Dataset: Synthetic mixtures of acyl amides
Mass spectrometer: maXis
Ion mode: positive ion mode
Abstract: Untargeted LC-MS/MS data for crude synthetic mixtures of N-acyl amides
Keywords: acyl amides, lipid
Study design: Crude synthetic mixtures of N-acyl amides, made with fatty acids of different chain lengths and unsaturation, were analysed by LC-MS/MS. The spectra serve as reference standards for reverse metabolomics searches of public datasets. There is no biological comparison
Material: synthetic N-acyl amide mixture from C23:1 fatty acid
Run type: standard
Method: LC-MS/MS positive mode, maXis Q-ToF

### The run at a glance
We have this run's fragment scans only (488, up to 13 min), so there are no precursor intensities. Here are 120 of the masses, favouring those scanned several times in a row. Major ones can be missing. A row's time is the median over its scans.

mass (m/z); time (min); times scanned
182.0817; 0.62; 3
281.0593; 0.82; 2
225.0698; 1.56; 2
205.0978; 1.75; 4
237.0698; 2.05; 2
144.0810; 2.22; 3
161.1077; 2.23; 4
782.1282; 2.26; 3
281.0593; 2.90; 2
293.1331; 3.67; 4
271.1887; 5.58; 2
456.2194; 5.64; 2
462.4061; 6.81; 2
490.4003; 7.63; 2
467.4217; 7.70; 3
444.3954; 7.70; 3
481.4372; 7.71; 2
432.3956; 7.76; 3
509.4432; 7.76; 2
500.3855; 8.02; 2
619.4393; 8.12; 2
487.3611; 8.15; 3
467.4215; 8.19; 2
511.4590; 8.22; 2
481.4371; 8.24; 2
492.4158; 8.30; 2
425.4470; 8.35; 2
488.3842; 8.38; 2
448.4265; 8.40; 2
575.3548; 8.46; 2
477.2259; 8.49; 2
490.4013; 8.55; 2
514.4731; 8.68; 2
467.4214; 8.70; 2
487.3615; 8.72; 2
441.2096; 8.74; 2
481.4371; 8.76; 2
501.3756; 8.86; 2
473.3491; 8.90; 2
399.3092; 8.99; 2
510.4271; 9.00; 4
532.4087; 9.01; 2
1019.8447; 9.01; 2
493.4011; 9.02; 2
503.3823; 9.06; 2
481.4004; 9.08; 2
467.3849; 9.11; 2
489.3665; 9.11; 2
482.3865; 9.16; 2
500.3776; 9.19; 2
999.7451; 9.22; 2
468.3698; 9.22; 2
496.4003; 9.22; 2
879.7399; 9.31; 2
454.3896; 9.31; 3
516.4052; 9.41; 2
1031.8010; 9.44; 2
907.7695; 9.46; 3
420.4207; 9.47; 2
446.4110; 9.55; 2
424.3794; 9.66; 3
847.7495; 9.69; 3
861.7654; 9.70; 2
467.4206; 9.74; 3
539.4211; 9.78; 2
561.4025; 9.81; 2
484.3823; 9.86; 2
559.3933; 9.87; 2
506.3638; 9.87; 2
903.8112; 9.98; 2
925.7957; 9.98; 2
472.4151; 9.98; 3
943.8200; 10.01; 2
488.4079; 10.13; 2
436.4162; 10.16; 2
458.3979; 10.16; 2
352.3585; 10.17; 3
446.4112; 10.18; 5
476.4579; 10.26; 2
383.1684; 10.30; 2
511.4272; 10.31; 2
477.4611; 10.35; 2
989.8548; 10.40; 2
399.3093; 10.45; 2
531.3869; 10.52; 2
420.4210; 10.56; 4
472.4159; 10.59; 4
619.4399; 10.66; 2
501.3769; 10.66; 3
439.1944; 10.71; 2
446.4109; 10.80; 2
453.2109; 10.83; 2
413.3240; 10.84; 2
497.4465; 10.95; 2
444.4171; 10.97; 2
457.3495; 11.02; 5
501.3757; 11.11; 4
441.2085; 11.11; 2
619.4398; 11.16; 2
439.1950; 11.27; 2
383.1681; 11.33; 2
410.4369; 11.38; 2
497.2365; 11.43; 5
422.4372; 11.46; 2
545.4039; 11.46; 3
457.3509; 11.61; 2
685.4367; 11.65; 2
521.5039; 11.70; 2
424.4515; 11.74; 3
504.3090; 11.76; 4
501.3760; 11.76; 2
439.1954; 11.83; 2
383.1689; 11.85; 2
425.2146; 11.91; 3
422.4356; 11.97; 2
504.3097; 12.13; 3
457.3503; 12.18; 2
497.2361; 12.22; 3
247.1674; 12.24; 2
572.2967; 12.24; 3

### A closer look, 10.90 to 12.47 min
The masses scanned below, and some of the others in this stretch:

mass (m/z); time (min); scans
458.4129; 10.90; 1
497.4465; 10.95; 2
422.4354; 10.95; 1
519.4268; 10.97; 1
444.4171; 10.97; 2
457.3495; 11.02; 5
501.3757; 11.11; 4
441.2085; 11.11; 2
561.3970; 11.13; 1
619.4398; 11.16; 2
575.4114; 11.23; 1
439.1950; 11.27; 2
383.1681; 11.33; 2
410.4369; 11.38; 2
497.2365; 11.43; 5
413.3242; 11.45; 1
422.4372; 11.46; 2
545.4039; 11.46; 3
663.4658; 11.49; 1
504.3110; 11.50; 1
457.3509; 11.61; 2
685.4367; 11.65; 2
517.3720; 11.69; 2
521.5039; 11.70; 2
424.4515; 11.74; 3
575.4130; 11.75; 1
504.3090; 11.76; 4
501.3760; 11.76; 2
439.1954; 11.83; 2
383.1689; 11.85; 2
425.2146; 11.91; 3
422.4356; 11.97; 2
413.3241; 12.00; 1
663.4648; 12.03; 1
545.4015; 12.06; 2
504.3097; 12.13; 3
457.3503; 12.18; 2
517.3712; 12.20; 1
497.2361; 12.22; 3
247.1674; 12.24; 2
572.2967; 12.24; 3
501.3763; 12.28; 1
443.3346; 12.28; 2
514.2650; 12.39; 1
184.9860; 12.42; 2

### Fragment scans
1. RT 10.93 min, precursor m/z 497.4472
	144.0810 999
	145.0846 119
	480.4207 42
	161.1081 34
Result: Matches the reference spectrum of Tricosanoic acid tryptamide. Formula C33H56N2O, ion [M+H]+, structure CCCCCCCCCCCCCCCCCCCCCCC(=O)NCCc1c[nH]c2ccccc12. Chain isomers are possible.
Assigned peaks: 480.4207: C33H54NO+ (NH3 lost); 161.1081: C10H13N2+; 144.0810: C10H10N+

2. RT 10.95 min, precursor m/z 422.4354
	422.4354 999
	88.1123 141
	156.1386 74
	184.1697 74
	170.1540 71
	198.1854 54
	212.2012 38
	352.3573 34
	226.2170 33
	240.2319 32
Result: C28H55NO, seen as [M+H]+: *NCCCCC with * = one 23:1 acyl chain.
Assigned peaks: 422.4354: precursor; 352.3573: C23H46NO+ (C5H10 lost); 240.2319: C15H30NO+ (C13H26 lost); 226.2170: C14H28NO+ (C14H28 lost); 212.2012: C13H26NO+; 198.1854: C12H24NO+; 184.1697: C11H22NO+; 170.1540: C10H20NO+; 156.1386: C9H18NO+; 88.1123: C5H14N+

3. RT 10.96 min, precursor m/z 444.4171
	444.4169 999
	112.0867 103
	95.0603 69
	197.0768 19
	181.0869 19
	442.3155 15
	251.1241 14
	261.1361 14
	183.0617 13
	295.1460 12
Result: Comes out with scan 2, and the two masses fit one molecule, C28H55NO, as [M+H]+ there and [M+Na]+ here. So this ion is probably C28H55NNaO+.

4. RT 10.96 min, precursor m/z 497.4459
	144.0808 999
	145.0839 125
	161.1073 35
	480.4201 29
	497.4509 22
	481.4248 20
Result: Neutral formula C33H56N2O ([M+H]+); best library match Tricosanoic acid tryptamide, SMILES CCCCCCCCCCCCCCCCCCCCCCC(=O)NCCc1c[nH]c2ccccc12. The spectrum does not place double bonds or branches.
Assigned peaks: 497.4509: precursor; 480.4201: C33H54NO+ (NH3 lost); 161.1073: C10H13N2+; 144.0808: C10H10N+

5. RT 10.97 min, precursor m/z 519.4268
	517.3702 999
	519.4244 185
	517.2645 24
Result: Appears at about the same time as scan 1, and together they fit one molecule, C33H56N2O, as [M+H]+ there and [M+Na]+ here. The ion is then C33H56N2NaO+.

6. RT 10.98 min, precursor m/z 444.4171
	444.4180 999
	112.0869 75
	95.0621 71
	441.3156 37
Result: Comes out with scan 2, and the two masses fit one molecule, C28H55NO, as [M+H]+ there and [M+Na]+ here. The ion is then C28H55NNaO+.

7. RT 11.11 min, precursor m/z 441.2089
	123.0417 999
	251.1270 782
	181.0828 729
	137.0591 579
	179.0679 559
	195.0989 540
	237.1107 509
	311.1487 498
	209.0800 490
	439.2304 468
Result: No formula scored well. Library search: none.

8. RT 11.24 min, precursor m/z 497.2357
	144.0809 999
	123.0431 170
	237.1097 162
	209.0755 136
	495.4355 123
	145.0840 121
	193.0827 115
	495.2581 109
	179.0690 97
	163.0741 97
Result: Best ion formula, uncertain: C23H38NaO10+. A better scan would help confirm this. Much of the strong signal is not assigned to this ion.

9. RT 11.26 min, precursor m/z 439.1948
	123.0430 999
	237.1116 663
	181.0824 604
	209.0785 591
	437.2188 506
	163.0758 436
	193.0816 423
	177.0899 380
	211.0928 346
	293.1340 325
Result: No formula scored well. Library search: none.

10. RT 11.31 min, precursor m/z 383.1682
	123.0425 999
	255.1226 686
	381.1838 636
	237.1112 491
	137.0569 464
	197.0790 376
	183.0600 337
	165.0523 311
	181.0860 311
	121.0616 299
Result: Likely formula C17H28O8 ([M+Na]+, ion C17H28NaO8+). A better scan would help confirm this. (p = 0.80).
Assigned peaks: 255.1226: C13H19O5+ (C4H9NaO3 lost); 197.0790: C8H14NaO4+ (C9H14O4 lost); 181.0860: C10H13O3+; 165.0523: C7H10NaO3+; 137.0569: C6H10NaO2+; 123.0425: C5H8NaO2+

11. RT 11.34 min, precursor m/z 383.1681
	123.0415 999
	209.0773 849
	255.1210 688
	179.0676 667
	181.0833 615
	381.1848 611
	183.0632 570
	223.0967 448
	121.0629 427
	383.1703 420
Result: Best ion formula, uncertain: C17H28NaO8+. (p = 0.69).
Assigned peaks: 383.1703: precursor; 255.1210: C11H20NaO5+ (C6H8O3 lost); 223.0967: C12H15O4+; 183.0632: C7H12NaO4+; 181.0833: C8H14NaO3+; 179.0676: C8H12NaO3+; 123.0415: C5H8NaO2+; 121.0629: C6H10NaO+

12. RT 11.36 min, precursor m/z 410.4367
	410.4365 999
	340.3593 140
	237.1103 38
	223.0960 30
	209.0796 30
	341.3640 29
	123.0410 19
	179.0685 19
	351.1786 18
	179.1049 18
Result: [M+H]+ of C27H55NO; a weak lead is N-pentyldocosanamide, CCCCCCCCCCCCCCCCCCCCCC(=O)NCCCCC or something close to it.

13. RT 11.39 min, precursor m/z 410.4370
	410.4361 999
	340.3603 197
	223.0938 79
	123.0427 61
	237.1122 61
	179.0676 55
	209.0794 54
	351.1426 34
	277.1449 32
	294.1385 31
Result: Best ion formula, uncertain: C27H56NO+. A better scan would help confirm this.

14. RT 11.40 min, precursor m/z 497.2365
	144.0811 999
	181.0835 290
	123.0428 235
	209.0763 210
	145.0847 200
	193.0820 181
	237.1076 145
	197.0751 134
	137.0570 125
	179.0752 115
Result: Best ion formula, uncertain: C23H38NaO10+. A better scan would help confirm this.

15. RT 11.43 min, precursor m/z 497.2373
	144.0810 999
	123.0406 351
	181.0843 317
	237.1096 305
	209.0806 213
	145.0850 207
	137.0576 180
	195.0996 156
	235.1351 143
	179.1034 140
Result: Best ion formula, uncertain: C23H38NaO10+. A better scan would help confirm this.

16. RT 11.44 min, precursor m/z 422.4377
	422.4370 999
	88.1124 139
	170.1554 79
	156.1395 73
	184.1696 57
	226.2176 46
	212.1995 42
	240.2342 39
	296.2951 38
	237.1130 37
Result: Fragments with one fitting formula: 88.1124 C5H14N+. No formula scored well. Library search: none.

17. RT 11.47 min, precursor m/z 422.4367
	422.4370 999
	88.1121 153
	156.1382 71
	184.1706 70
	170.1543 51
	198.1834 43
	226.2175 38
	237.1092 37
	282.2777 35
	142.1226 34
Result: [M+H]+ of C28H55NO: amylamine-C23:1, CCCCCCCCC=CCCCCCCCCCCCCC(=O)NCCCCC, or an isomer much like it. (p = 0.91).
Candidates for C28H55NO [M+H]+, with the chance of each: amylamine-C23:1, CCCCCCCCC=CCCCCCCCCCCCCC(=O)NCCCCC: 0.23; not listed: 0.77
Assigned peaks: 422.4370: precursor; 226.2175: C14H28NO+ (C14H28 lost); 184.1706: C11H22NO+; 170.1543: C10H20NO+; 156.1382: C9H18NO+; 142.1226: C8H16NO+; 88.1121: C5H14N+

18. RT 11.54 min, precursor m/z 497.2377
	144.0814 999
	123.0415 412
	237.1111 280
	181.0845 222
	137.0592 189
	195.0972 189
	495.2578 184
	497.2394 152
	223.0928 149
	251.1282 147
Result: Likely formula C23H38O10 ([M+Na]+, ion C23H38NaO10+). A better scan would help confirm this. (p = 0.79).
Assigned peaks: 497.2394: precursor; 251.1282: C14H19O4+; 237.1111: C11H18NaO4+; 181.0845: C8H14NaO3+; 137.0592: C8H9O2+; 123.0415: C5H8NaO2+

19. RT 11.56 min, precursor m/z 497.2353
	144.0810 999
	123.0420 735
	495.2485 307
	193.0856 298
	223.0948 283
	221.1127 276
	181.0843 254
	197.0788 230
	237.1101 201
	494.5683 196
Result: Likely formula C23H38O10 ([M+Na]+, ion C23H38NaO10+). A better scan would help confirm this. (p = 0.74).
Assigned peaks: 237.1101: C11H18NaO4+; 223.0948: C10H16NaO4+; 197.0788: C8H14NaO4+; 193.0856: C11H13O3+; 181.0843: C8H14NaO3+; 123.0420: C5H8NaO2+

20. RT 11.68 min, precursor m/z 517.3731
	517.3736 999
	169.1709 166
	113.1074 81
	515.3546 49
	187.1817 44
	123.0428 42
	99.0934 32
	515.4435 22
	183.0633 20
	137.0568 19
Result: Fragments with one fitting formula: 169.1709 C10H21N2+, 113.1074 C6H13N2+. No formula scored well. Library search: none.

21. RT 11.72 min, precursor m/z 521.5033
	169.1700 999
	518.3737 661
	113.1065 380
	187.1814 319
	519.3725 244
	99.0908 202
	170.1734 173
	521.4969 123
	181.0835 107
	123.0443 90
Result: Fragments with one fitting formula: 169.1700 C10H21N2+, 123.0443 C7H7O2+. No formula scored well. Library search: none.

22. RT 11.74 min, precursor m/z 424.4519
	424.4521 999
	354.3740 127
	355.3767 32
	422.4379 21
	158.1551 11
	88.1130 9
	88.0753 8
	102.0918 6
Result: Likely formula C28H57NO ([M+H]+, ion C28H58NO+). (p = 0.99).
Assigned peaks: 424.4521: precursor; 354.3740: C23H48NO+ (C5H10 lost); 158.1551: C9H20NO+; 102.0918: C5H12NO+; 88.1130: C5H14N+; 88.0753: C4H10NO+

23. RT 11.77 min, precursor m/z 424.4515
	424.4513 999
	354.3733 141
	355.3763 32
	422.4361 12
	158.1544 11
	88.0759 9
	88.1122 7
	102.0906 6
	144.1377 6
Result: Likely formula C28H57NO ([M+H]+, ion C28H58NO+). (p = 0.99).
Assigned peaks: 424.4513: precursor; 354.3733: C23H48NO+ (C5H10 lost); 158.1544: C9H20NO+; 144.1377: C8H18NO+; 102.0906: C5H12NO+; 88.1122: C5H14N+; 88.0759: C4H10NO+

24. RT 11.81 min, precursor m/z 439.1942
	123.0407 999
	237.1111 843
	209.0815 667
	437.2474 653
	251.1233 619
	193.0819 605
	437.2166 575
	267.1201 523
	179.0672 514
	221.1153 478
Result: No formula scored well. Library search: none.

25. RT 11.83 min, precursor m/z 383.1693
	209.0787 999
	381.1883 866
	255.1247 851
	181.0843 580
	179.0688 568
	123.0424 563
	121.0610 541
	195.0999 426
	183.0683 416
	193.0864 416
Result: Likely formula C17H28O8 ([M+Na]+, ion C17H28NaO8+). A better scan would help confirm this. (p = 0.83).
Assigned peaks: 209.0787: C9H14NaO4+ (C8H14O4 lost); 195.0999: C9H16NaO3+ (C8H12O5 lost); 193.0864: C11H13O3+; 181.0843: C8H14NaO3+; 179.0688: C8H12NaO3+; 123.0424: C5H8NaO2+

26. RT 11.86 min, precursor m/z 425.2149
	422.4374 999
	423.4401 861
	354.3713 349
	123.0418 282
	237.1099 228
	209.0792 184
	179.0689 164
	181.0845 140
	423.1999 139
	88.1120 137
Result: Best ion formula, uncertain: C20H34NaO8+. The call may need more than this one scan.

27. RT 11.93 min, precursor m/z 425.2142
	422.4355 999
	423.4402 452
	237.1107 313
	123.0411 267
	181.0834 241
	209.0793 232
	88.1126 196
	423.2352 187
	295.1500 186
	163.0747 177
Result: Best ion formula, uncertain: C20H34NaO8+. The call may need more than this one scan.

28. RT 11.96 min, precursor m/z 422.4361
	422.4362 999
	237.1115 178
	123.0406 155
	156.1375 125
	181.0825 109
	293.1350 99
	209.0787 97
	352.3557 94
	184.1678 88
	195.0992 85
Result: No formula scored well. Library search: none.

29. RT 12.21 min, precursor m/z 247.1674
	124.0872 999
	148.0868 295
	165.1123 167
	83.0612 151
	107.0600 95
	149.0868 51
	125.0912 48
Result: Best ion formula, uncertain: C12H19N6+. (p = 0.74).
Assigned peaks: 148.0868: C8H10N3+ (C4H9N3 lost); 124.0872: C6H10N3+ (C6H9N3 lost); 107.0600: C6H7N2+ (C6H12N4 lost); 83.0612: C4H7N2+ (C8H12N4 lost)

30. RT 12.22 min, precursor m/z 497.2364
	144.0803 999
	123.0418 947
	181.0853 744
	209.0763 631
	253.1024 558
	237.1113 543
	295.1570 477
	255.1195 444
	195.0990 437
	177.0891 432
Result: Likely formula C23H38O10 ([M+Na]+, ion C23H38NaO10+). A better scan would help confirm this. (p = 0.86).
Assigned peaks: 253.1024: C20H13+; 195.0990: C9H16NaO3+; 181.0853: C10H13O3+; 177.0891: C9H14NaO2+; 123.0418: C5H8NaO2+

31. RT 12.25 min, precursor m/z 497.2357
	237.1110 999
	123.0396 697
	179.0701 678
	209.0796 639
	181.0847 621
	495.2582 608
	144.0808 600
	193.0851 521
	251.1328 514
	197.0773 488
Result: Ion formula C23H38NaO10+; adduct and structure open. A better scan would help confirm this.

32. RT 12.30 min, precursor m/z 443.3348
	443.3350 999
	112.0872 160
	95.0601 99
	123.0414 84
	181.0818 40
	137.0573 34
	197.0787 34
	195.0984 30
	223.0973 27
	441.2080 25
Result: Fragments with one fitting formula: 112.0872 C5H10N3+, 95.0601 C5H7N2+. No formula scored well. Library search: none.

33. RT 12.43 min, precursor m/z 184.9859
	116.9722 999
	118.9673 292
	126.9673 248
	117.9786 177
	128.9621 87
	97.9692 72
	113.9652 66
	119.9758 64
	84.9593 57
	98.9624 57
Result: Likely inorganic or metal-containing ion. (p = 0.80)

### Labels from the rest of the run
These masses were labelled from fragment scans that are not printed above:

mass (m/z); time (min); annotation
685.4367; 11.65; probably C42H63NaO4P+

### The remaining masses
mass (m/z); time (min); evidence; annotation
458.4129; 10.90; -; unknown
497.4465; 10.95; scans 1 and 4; putatively Tricosanoic acid tryptamide or an isomer, C33H56N2O [M+H]+
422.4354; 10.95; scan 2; probably C28H55NO [M+H]+
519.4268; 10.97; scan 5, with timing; probably [M+Na]+ of the molecule that gives 497.4465 (putatively Tricosanoic acid tryptamide or an isomer)
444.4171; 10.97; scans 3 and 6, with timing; probably [M+Na]+ of the molecule that gives 422.4354 (C28H55NO)
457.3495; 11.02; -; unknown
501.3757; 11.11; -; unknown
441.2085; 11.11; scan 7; unknown
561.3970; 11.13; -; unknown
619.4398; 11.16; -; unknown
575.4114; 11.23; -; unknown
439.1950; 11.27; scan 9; unknown
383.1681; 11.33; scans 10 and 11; probably C17H28O8 [M+Na]+
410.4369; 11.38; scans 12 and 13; tentatively N-pentyldocosanamide or an isomer, C27H55NO [M+H]+
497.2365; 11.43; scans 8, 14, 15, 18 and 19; probably C23H38O10 [M+Na]+
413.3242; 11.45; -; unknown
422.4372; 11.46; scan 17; amylamine-C23:1 or an isomer, C28H55NO [M+H]+
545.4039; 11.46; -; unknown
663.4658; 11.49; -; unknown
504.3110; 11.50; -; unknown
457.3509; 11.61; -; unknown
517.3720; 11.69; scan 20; unknown
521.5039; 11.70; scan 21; unknown
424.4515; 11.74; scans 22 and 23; probably C28H57NO [M+H]+
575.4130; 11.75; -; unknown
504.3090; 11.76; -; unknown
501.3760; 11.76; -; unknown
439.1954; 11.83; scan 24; unknown
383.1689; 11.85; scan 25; probably C17H28O8 [M+Na]+
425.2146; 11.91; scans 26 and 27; tentatively C20H34NaO8+
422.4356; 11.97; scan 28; unknown
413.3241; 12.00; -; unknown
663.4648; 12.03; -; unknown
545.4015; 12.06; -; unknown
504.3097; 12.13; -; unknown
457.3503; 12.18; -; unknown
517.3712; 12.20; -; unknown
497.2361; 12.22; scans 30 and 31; probably C23H38O10 [M+Na]+
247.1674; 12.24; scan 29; tentatively C12H19N6+
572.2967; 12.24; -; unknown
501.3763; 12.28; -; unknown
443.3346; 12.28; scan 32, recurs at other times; unknown (perhaps background, or a peak's tail)
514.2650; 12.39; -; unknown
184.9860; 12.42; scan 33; probably an inorganic or metal-containing ion

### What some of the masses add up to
- At 10.95 min, 2 masses probably come from one molecule, putatively Tricosanoic acid tryptamide or an isomer (C33H56N2O): 497.4465 [M+H]+ and 519.4268 [M+Na]+.
- At 10.95 min, 2 masses probably come from one molecule, C28H55NO: 422.4354 [M+H]+ and 444.4171 [M+Na]+.